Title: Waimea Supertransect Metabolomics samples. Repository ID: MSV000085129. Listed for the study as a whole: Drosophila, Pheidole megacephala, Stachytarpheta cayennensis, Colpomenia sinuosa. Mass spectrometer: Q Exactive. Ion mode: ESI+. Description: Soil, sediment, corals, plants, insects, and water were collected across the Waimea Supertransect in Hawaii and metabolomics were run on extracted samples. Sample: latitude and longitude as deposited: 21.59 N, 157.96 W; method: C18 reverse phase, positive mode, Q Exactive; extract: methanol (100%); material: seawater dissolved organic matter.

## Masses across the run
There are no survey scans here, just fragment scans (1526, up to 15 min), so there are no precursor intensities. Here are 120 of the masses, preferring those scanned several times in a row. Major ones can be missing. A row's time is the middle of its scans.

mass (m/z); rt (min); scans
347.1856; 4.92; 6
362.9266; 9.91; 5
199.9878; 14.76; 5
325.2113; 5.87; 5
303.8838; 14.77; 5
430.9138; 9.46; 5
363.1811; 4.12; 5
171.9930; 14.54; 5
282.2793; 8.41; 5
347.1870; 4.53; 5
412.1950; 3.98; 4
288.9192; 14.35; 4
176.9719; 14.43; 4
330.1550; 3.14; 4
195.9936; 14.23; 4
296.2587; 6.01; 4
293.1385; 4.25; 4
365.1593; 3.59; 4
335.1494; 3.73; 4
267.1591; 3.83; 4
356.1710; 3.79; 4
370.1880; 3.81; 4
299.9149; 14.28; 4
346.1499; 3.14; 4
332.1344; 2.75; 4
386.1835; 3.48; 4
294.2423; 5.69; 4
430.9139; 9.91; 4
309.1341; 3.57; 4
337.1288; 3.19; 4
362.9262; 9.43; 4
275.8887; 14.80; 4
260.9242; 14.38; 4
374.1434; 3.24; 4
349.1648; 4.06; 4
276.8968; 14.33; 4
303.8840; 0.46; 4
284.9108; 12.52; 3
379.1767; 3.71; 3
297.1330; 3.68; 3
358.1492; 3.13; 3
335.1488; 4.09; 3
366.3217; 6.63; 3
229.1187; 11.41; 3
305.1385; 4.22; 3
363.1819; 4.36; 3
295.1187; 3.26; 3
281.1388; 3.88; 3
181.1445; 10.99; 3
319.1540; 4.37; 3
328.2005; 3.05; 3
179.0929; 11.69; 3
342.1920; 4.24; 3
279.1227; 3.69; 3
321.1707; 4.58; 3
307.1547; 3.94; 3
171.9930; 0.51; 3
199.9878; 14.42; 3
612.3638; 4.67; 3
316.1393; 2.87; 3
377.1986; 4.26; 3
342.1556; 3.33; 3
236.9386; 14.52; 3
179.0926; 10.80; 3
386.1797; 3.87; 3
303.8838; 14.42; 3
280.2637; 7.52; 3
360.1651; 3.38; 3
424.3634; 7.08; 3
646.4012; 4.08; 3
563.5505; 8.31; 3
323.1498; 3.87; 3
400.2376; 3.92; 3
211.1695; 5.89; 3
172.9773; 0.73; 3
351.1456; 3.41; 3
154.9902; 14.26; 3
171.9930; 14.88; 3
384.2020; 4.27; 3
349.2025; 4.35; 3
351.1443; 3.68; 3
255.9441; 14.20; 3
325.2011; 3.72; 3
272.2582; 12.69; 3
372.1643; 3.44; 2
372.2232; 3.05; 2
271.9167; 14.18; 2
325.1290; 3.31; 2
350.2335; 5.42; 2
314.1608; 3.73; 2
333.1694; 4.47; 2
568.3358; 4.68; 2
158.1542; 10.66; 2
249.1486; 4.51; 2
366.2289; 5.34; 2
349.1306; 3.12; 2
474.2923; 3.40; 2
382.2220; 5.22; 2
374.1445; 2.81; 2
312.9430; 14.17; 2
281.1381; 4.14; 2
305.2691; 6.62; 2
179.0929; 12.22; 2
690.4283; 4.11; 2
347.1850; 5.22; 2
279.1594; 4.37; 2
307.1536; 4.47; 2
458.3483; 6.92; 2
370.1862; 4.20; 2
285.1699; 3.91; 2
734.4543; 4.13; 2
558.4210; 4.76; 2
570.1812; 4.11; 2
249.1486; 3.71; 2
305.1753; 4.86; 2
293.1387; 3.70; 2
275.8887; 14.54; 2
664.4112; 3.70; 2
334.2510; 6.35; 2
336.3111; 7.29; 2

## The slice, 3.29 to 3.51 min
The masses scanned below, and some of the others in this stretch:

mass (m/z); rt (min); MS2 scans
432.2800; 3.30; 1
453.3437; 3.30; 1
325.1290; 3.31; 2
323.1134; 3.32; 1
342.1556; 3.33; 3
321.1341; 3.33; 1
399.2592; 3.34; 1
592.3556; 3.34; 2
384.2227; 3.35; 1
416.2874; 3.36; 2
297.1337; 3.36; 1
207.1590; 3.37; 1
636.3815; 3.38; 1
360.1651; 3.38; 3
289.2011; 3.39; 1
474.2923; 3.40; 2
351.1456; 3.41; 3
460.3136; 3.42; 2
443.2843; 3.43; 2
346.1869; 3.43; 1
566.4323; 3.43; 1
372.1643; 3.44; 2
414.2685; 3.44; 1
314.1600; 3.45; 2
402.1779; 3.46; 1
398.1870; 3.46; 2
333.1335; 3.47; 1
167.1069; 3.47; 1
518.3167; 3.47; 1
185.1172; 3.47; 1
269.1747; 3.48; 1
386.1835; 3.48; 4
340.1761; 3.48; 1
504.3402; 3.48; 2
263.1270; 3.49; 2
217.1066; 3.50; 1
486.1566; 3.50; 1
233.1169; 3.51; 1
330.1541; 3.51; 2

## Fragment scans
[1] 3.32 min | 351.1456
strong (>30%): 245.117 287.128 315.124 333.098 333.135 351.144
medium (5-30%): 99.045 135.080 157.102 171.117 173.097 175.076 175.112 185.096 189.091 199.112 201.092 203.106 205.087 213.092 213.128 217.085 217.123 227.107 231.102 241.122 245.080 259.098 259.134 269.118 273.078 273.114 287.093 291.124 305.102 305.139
Ion formula probably C18H23O7+.
Fragment ions: m/z 351.144 precursor; m/z 333.135 C18H21O6+ loss of H2O; m/z 315.124 C18H19O5+ loss of 2 H2O; m/z 305.139 C17H21O5+ loss of CH2O2; m/z 305.102 C16H17O6+ loss of C2H6O; m/z 291.124 C16H19O5+ loss of C2H4O2; m/z 287.128 C17H19O4+ loss of CH2O2 + H2O; m/z 287.093 C16H15O5+; m/z 273.114 C16H17O4+ loss of C2H6O3; m/z 273.078 C15H13O5+; m/z 269.118 C17H17O3+; m/z 259.134 C16H19O3+ loss of C2H4O4; m/z 259.098 C15H15O4+ loss of C3H8O3; m/z 245.117 C15H17O3+; m/z 241.122 C16H17O2+; m/z 231.102 C14H15O3+; m/z 227.107 C15H15O2+; m/z 217.123 C14H17O2+; m/z 213.128 C15H17O+; m/z 213.092 C14H13O2+; m/z 205.087 C12H13O3+; m/z 201.092 C13H13O2+; m/z 199.112 C14H15O+; m/z 189.091 C12H13O2+; m/z 185.096 C13H13O+; m/z 175.112 C12H15O+; m/z 175.076 C11H11O2+; m/z 173.097 C12H13O+; m/z 171.117 C13H15+; m/z 157.102 C12H13+; m/z 135.080 C9H11O+; m/z 99.045 C5H7O2+

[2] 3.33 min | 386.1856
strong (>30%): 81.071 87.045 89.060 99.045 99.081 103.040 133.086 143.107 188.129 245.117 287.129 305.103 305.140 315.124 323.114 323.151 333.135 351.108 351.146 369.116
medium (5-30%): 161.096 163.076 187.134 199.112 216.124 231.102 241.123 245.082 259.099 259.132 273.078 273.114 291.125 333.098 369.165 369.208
Fragments with one fitting formula: 103.040 C4H7O3+, 99.081 C6H11O+, 99.045 C5H7O2+, 89.060 C4H9O2+, 87.045 C4H7O2+, 81.071 C6H9+.

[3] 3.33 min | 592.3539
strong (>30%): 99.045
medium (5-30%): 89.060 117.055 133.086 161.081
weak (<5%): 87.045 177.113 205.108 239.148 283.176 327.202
C25H54NO14+; most likely C25H50O14 as [M+NH4]+. No structure assigned.
Ranked candidates for C25H50O14 [M+NH4]+: O=C(O)CCOCCOCCOCCOCCOCCOCCOCCOCCOCCOCCOCCO, p=0.09; COC(=O)COCCOCCOCCOCCOCCOCCOCCOCCOCCOCCOCCO, p=0.04; O=C(CCOCCOCCOCCOCCOCCOCCO)OCCOCCOCCOCCOCCO (in silico), p=0.03; none of these, p=0.84
Fragment ions: m/z 161.081 C7H13O4+; m/z 133.086 C6H13O3+; m/z 117.055 C5H9O3+; m/z 99.045 C5H7O2+; m/z 89.060 C4H9O2+

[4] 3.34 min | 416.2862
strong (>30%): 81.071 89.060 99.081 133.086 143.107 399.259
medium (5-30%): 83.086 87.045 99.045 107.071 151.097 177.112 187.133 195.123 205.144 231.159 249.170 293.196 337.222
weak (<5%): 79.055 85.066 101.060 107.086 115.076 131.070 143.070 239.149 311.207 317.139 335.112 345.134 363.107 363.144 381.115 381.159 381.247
C18H42NO9+; most likely C18H38O9 as [M+NH4]+. No structure assigned. Likely class: Organooxygen compounds.
Fragment ions: m/z 399.259 C18H39O9+ loss of NH3; m/z 337.222 C16H33O7+; m/z 205.144 C10H21O4+; m/z 195.123 C8H19O5+; m/z 187.133 C10H19O3+; m/z 177.112 C8H17O4+; m/z 151.097 C6H15O4+; m/z 143.107 C8H15O2+; m/z 133.086 C6H13O3+; m/z 107.071 C4H11O3+; m/z 99.081 C6H11O+; m/z 99.045 C5H7O2+; m/z 89.060 C4H9O2+; m/z 87.045 C4H7O2+; m/z 83.086 C6H11+; m/z 81.071 C6H9+

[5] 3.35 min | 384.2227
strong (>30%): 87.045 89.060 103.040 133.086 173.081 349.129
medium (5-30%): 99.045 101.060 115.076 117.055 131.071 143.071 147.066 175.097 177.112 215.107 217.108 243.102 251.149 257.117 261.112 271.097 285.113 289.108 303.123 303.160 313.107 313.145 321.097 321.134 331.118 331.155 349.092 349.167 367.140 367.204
C16H34NO9+; most likely C16H30O9 as [M+NH4]+. No structure assigned.
Fragment ions: m/z 251.149 C11H23O6+; m/z 177.112 C8H17O4+; m/z 175.097 C8H15O4+; m/z 173.081 C8H13O4+; m/z 147.066 C6H11O4+; m/z 143.071 C7H11O3+; m/z 133.086 C6H13O3+; m/z 131.071 C6H11O3+; m/z 117.055 C5H9O3+; m/z 115.076 C6H11O2+; m/z 103.040 C4H7O3+; m/z 101.060 C5H9O2+; m/z 99.045 C5H7O2+; m/z 89.060 C4H9O2+; m/z 87.045 C4H7O2+

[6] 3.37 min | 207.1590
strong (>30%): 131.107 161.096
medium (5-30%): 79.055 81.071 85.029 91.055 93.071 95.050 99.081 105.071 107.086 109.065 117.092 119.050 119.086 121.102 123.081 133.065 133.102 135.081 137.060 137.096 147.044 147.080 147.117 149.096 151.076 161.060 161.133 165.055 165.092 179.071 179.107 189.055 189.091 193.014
C10H23O4+; most likely C10H22O4 as [M+H]+. No structure assigned. Likely class: Organooxygen compounds.
Fragment ions: m/z 137.096 C9H13O+; m/z 131.107 C7H15O2+ loss of C3H8O2; m/z 123.081 C8H11O+; m/z 121.102 C9H13+; m/z 119.086 C9H11+; m/z 117.092 C6H13O2+ loss of C4H10O2; m/z 109.065 C7H9O+; m/z 107.086 C8H11+; m/z 105.071 C8H9+; m/z 99.081 C6H11O+; m/z 95.050 C6H7O+; m/z 93.071 C7H9+; m/z 91.055 C7H7+; m/z 85.029 C4H5O2+; m/z 81.071 C6H9+; m/z 79.055 C6H7+

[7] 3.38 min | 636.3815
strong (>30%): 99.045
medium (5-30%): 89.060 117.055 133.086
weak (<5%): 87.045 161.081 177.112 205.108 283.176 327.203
C27H58NO15+; most likely C27H54O15 as [M+NH4]+. No structure assigned. Likely class: Carboxylic acids and derivatives.
Fragment ions: m/z 133.086 C6H13O3+; m/z 117.055 C5H9O3+; m/z 99.045 C5H7O2+; m/z 89.060 C4H9O2+

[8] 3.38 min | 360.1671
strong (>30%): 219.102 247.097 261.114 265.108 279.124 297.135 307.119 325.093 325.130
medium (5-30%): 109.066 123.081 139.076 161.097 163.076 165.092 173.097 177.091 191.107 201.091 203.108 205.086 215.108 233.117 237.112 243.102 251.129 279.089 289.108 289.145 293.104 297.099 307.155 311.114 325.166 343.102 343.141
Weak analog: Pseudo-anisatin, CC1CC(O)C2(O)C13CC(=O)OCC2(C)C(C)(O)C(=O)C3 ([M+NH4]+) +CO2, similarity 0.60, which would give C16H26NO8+. Tentative formulas, best first: C16H26NO8+, score 0.26. Losses from the precursor: NH3 to 343.141. Fragments with one fitting formula: 123.081 C8H11O+, 109.066 C7H9O+.

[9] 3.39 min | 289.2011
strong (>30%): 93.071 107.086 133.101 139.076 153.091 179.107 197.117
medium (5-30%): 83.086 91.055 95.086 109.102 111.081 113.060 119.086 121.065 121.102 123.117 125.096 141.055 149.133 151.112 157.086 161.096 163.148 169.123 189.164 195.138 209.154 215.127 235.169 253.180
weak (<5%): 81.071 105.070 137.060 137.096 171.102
Ion formula C15H29O5+; adduct and structure open.
Fragment ions: m/z 253.180 C15H25O3+ loss of 2 H2O; m/z 235.169 C15H23O2+ loss of 3 H2O; m/z 209.154 C13H21O2+; m/z 195.138 C12H19O2+; m/z 189.164 C14H21+; m/z 171.102 C9H15O3+; m/z 169.123 C10H17O2+; m/z 163.148 C12H19+; m/z 157.086 C8H13O3+; m/z 153.091 C9H13O2+; m/z 151.112 C10H15O+; m/z 149.133 C11H17+; m/z 141.055 C7H9O3+; m/z 139.076 C8H11O2+; m/z 137.060 C8H9O2+; m/z 133.101 C10H13+; m/z 125.096 C8H13O+; m/z 123.117 C9H15+; m/z 121.102 C9H13+; m/z 121.065 C8H9O+; m/z 119.086 C9H11+; m/z 113.060 C6H9O2+; m/z 111.081 C7H11O+; m/z 109.102 C8H13+; m/z 107.086 C8H11+; m/z 105.070 C8H9+; m/z 95.086 C7H11+; m/z 93.071 C7H9+; m/z 91.055 C7H7+; m/z 83.086 C6H11+; m/z 81.071 C6H9+

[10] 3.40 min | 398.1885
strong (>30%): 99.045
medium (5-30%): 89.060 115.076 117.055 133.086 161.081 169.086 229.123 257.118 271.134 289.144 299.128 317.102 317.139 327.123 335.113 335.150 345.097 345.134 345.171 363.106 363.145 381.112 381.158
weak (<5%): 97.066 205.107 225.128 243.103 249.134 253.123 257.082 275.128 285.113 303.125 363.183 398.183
Fragments with one fitting formula: 117.055 C5H9O3+, 99.045 C5H7O2+, 89.060 C4H9O2+.

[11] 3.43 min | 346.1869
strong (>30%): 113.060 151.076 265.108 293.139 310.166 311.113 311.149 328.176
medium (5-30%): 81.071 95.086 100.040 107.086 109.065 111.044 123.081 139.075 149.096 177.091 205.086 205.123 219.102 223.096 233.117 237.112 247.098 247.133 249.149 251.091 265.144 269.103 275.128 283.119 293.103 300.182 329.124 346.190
Ion formula C16H28NO7+; adduct and structure open.
Fragment ions: m/z 346.190 precursor; m/z 328.176 C16H26NO6+ loss of H2O; m/z 311.149 C16H23O6+ loss of H2O + NH3; m/z 310.166 C16H24NO5+ loss of 2 H2O; m/z 300.182 C15H26NO5+ loss of CH2O2; m/z 293.139 C16H21O5+ loss of 2 H2O + NH3; m/z 283.119 C14H19O6+; m/z 275.128 C16H19O4+; m/z 269.103 C13H17O6+; m/z 265.144 C15H21O4+; m/z 265.108 C14H17O5+; m/z 251.091 C13H15O5+; m/z 249.149 C15H21O3+; m/z 247.133 C15H19O3+; m/z 247.098 C14H15O4+; m/z 237.112 C13H17O4+; m/z 233.117 C14H17O3+; m/z 219.102 C13H15O3+; m/z 205.123 C13H17O2+; m/z 177.091 C11H13O2+; m/z 151.076 C9H11O2+; m/z 149.096 C10H13O+; m/z 139.075 C8H11O2+; m/z 123.081 C8H11O+; m/z 113.060 C6H9O2+; m/z 111.044 C6H7O2+; m/z 109.065 C7H9O+; m/z 107.086 C8H11+; m/z 100.040 C4H6NO2+; m/z 95.086 C7H11+; m/z 81.071 C6H9+

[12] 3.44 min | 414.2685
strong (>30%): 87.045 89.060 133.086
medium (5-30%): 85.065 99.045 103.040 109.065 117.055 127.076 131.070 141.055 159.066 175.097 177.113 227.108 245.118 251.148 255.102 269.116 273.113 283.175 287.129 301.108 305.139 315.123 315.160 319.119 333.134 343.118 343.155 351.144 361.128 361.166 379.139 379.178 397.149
C18H40NO9+; most likely C18H36O9 as [M+NH4]+. No structure assigned.
Ranked candidates: C=COCCOCCOCCOCCOCCOCCOCCOCCO as [M+NH4]+, p=0.13; NCCOCCOCCOCCOCCOCCOCCOCCOCCO as [M+H]+, p=0.08; none of these, p=0.79
Fragment ions: m/z 283.175 C12H27O7+; m/z 227.108 C15H15O2+; m/z 177.113 C8H17O4+; m/z 175.097 C8H15O4+; m/z 159.066 C7H11O4+; m/z 141.055 C7H9O3+; m/z 133.086 C6H13O3+; m/z 131.070 C6H11O3+; m/z 127.076 C7H11O2+; m/z 117.055 C5H9O3+; m/z 109.065 C7H9O+; m/z 103.040 C4H7O3+; m/z 99.045 C5H7O2+; m/z 89.060 C4H9O2+; m/z 87.045 C4H7O2+; m/z 85.065 C5H9O+

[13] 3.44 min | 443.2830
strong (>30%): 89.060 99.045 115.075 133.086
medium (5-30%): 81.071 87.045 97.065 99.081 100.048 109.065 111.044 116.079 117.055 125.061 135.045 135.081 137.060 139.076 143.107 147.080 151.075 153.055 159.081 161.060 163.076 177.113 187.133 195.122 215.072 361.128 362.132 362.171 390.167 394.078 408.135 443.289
C20H43O10+; most likely C20H42O10 as [M+H]+. No structure assigned. Likely class: Organooxygen compounds. This scan alone may not settle the call.
Ranked candidates for C20H42O10 [M+H]+: CCC(CO)(COCCOCCOCCO)COCCOCCOCCOCCO (in silico), p=0.07; CCC(COCCOCCO)(COCCOCCO)COCCOCCOCCO, p=0.05; CCC(O)COCCOCCOCCOCCOCCOCCOCCOCCO, p=0.03; OCCOCCOCCOCCOCCCCC(O)COCCOCCOCCO (in silico), p=0.03; none of these, p=0.82
Fragment ions: m/z 443.289 precursor; m/z 177.113 C8H17O4+; m/z 163.076 C10H11O2+; m/z 161.060 C10H9O2+; m/z 159.081 C11H11O+; m/z 153.055 C8H9O3+; m/z 151.075 C9H11O2+; m/z 147.080 C10H11O+; m/z 143.107 C8H15O2+; m/z 139.076 C8H11O2+; m/z 137.060 C8H9O2+; m/z 135.081 C9H11O+; m/z 135.045 C8H7O2+; m/z 133.086 C6H13O3+; m/z 125.061 C7H9O2+; m/z 117.055 C5H9O3+; m/z 115.075 C6H11O2+; m/z 111.044 C6H7O2+; m/z 109.065 C7H9O+; m/z 99.081 C6H11O+; m/z 99.045 C5H7O2+; m/z 97.065 C6H9O+; m/z 89.060 C4H9O2+; m/z 87.045 C4H7O2+; m/z 81.071 C6H9+

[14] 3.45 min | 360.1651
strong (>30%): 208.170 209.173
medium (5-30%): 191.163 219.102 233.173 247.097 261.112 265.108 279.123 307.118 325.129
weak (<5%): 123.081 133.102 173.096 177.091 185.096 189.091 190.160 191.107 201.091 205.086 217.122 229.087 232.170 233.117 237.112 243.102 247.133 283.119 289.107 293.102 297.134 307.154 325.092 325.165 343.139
Ion formula C16H26NO8+; adduct and structure open.

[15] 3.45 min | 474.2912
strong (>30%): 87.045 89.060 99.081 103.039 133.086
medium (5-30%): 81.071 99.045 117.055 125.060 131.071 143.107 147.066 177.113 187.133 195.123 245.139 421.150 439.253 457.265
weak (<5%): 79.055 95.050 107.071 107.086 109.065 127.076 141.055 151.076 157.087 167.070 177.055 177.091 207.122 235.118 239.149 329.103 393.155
C20H44NO11+; most likely C20H40O11 as [M+NH4]+. No structure assigned.
Fragment ions: m/z 457.265 C20H41O11+ loss of NH3; m/z 439.253 C20H39O10+ loss of H2O + NH3; m/z 245.139 C12H21O5+; m/z 239.149 C10H23O6+; m/z 235.118 C10H19O6+; m/z 195.123 C8H19O5+; m/z 187.133 C10H19O3+; m/z 177.113 C8H17O4+; m/z 177.055 C10H9O3+; m/z 167.070 C9H11O3+; m/z 157.087 C8H13O3+; m/z 147.066 C6H11O4+; m/z 143.107 C8H15O2+; m/z 141.055 C7H9O3+; m/z 133.086 C6H13O3+; m/z 131.071 C6H11O3+; m/z 125.060 C7H9O2+; m/z 117.055 C5H9O3+; m/z 109.065 C7H9O+; m/z 107.086 C8H11+; m/z 103.039 C4H7O3+; m/z 99.081 C6H11O+; m/z 99.045 C5H7O2+; m/z 95.050 C6H7O+; m/z 89.060 C4H9O2+; m/z 87.045 C4H7O2+; m/z 81.071 C6H9+; m/z 79.055 C6H7+

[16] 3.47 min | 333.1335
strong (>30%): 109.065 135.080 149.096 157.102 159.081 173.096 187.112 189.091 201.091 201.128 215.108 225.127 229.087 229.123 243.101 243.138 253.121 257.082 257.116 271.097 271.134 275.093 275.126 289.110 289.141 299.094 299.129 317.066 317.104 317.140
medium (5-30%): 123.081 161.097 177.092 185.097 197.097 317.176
Ion formula probably C18H21O6+.
Fragment ions: m/z 317.104 C17H17O6+ loss of CH4; m/z 299.094 C17H15O5+; m/z 275.093 C15H15O5+ loss of C3H6O; m/z 271.134 C17H19O3+ loss of CH2O3; m/z 271.097 C16H15O4+ loss of C2H6O2; m/z 257.082 C15H13O4+ loss of C3H8O2; m/z 243.138 C16H19O2+ loss of C2H2O4; m/z 229.123 C15H17O2+; m/z 229.087 C14H13O3+; m/z 215.108 C14H15O2+; m/z 201.128 C14H17O+; m/z 201.091 C13H13O2+; m/z 197.097 C14H13O+; m/z 189.091 C12H13O2+; m/z 187.112 C13H15O+; m/z 185.097 C13H13O+; m/z 177.092 C11H13O2+; m/z 173.096 C12H13O+; m/z 161.097 C11H13O+; m/z 159.081 C11H11O+; m/z 157.102 C12H13+; m/z 149.096 C10H13O+; m/z 135.080 C9H11O+; m/z 123.081 C8H11O+; m/z 109.065 C7H9O+

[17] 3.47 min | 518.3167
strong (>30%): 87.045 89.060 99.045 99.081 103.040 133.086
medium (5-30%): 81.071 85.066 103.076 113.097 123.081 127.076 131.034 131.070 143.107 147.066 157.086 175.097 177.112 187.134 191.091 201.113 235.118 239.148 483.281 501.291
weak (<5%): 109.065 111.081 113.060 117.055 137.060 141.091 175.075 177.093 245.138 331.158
C22H48NO12+; most likely C22H44O12 as [M+NH4]+. No structure assigned.
Fragment ions: m/z 501.291 C22H45O12+ loss of NH3; m/z 483.281 C22H43O11+ loss of H2O + NH3; m/z 235.118 C10H19O6+; m/z 201.113 C10H17O4+; m/z 191.091 C8H15O5+; m/z 187.134 C10H19O3+; m/z 177.112 C8H17O4+; m/z 175.097 C8H15O4+; m/z 175.075 C11H11O2+; m/z 157.086 C8H13O3+; m/z 147.066 C6H11O4+; m/z 143.107 C8H15O2+; m/z 133.086 C6H13O3+; m/z 131.070 C6H11O3+; m/z 131.034 C5H7O4+; m/z 127.076 C7H11O2+; m/z 123.081 C8H11O+; m/z 117.055 C5H9O3+; m/z 113.097 C7H13O+; m/z 111.081 C7H11O+; m/z 109.065 C7H9O+; m/z 103.076 C5H11O2+; m/z 103.040 C4H7O3+; m/z 99.081 C6H11O+; m/z 99.045 C5H7O2+; m/z 89.060 C4H9O2+; m/z 87.045 C4H7O2+; m/z 85.066 C5H9O+; m/z 81.071 C6H9+

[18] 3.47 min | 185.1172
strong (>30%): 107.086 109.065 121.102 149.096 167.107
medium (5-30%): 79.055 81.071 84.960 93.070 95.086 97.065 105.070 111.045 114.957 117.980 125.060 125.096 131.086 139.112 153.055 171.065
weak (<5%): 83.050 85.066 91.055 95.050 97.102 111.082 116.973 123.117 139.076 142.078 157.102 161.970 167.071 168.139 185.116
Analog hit: Loliolide | CC1(C)CC(O)CC2(C)OC(=O)C=C12 | [M+H]+ | delta -12.0000 | -C. So [M+H]+ of C10H16O3. Treat the relationship as a lead only.
Fragment ions: m/z 185.116 precursor; m/z 167.107 C10H15O2+ loss of H2O; m/z 149.096 C10H13O+ loss of 2 H2O; m/z 139.112 C9H15O+ loss of CH2O2; m/z 139.076 C8H11O2+ loss of C2H6O; m/z 131.086 C10H11+ loss of 3 H2O; m/z 125.096 C8H13O+ loss of C2H4O2; m/z 125.060 C7H9O2+ loss of C3H8O; m/z 123.117 C9H15+ loss of CH2O3; m/z 121.102 C9H13+ loss of CH2O2 + H2O; m/z 111.082 C7H11O+ loss of C3H6O2; m/z 111.045 C6H7O2+ loss of C4H10O; m/z 109.065 C7H9O+ loss of C3H8O2; m/z 107.086 C8H11+ loss of C2H6O3; m/z 105.070 C8H9+; m/z 97.102 C7H13+ loss of C3H4O3; m/z 97.065 C6H9O+ loss of C4H8O2; m/z 95.086 C7H11+ loss of C3H6O3; m/z 95.050 C6H7O+ loss of C4H10O2; m/z 93.070 C7H9+ loss of C3H8O3; m/z 91.055 C7H7+; m/z 83.050 C5H7O+; m/z 81.071 C6H9+; m/z 79.055 C6H7+

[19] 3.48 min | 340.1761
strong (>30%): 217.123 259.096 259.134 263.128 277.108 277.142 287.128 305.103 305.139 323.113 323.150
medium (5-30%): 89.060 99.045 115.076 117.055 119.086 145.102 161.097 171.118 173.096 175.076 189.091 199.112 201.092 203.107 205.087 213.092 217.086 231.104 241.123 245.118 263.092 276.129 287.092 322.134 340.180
C17H26NO6+; most likely C17H22O6 as [M+NH4]+. No structure assigned.
Fragment ions: m/z 340.180 precursor; m/z 323.150 C17H23O6+ loss of NH3; m/z 305.139 C17H21O5+ loss of H2O + NH3; m/z 287.128 C17H19O4+ loss of 2 H2O + NH3; m/z 277.108 C15H17O5+; m/z 263.128 C15H19O4+ loss of C2H7NO2; m/z 263.092 C14H15O5+; m/z 259.134 C16H19O3+; m/z 259.096 C15H15O4+; m/z 245.118 C15H17O3+; m/z 241.123 C16H17O2+; m/z 231.104 C14H15O3+; m/z 217.123 C14H17O2+; m/z 213.092 C14H13O2+; m/z 205.087 C12H13O3+; m/z 203.107 C13H15O2+; m/z 199.112 C14H15O+; m/z 189.091 C12H13O2+; m/z 175.076 C11H11O2+; m/z 173.096 C12H13O+; m/z 171.118 C13H15+; m/z 161.097 C11H13O+; m/z 145.102 C11H13+; m/z 119.086 C9H11+; m/z 117.055 C5H9O3+; m/z 115.076 C6H11O2+; m/z 99.045 C5H7O2+; m/z 89.060 C4H9O2+

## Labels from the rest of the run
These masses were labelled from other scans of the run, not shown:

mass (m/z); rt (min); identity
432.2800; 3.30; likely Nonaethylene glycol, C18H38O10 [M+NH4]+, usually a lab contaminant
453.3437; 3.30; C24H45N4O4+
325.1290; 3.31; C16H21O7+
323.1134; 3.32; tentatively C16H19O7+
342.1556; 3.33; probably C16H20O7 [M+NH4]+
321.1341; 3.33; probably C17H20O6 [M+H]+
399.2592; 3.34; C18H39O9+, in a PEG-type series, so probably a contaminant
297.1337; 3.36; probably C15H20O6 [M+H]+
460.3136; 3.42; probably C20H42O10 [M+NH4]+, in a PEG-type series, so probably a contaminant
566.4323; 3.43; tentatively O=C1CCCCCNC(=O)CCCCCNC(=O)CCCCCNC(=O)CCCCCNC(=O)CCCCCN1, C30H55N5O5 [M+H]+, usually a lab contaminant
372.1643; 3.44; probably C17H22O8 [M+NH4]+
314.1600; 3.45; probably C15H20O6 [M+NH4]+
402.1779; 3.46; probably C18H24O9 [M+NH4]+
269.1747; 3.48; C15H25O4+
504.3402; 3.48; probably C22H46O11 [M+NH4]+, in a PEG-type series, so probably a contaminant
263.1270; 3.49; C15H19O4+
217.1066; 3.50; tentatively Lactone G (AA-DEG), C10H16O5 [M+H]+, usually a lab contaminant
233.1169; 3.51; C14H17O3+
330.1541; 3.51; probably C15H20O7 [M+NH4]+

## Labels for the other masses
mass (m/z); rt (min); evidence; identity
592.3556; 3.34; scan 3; probably C25H50O14 [M+NH4]+, in a PEG-type series, so probably a contaminant
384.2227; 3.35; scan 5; probably C16H30O9 [M+NH4]+
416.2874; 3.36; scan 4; probably C18H38O9 [M+NH4]+, in a PEG-type series, so probably a contaminant
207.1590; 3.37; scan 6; probably C10H22O4 [M+H]+
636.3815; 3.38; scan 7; probably C27H54O15 [M+NH4]+, in a PEG-type series, so probably a contaminant
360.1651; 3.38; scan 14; probably C16H26NO8+
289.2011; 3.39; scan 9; C15H29O5+
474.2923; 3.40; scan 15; probably C20H40O11 [M+NH4]+
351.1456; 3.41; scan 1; tentatively C18H23O7+
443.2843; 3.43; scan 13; probably C20H42O10 [M+H]+, in a PEG-type series, so probably a contaminant
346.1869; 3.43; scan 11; C16H28NO7+
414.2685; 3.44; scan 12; probably C18H36O9 [M+NH4]+
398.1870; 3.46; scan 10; unknown
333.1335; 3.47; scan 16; tentatively C18H21O6+
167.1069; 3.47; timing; probably [M+H-H2O]+ of the molecule that gives 185.1172 (C10H16O3)
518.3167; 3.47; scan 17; probably C22H44O12 [M+NH4]+
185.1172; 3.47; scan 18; probably C10H16O3 [M+H]+
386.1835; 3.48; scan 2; unknown
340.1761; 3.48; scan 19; probably C17H22O6 [M+NH4]+
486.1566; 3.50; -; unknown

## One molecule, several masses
- At 3.47 min, 2 masses probably come from one molecule, C10H16O3: 185.1172 [M+H]+ and 167.1069 [M+H-H2O]+.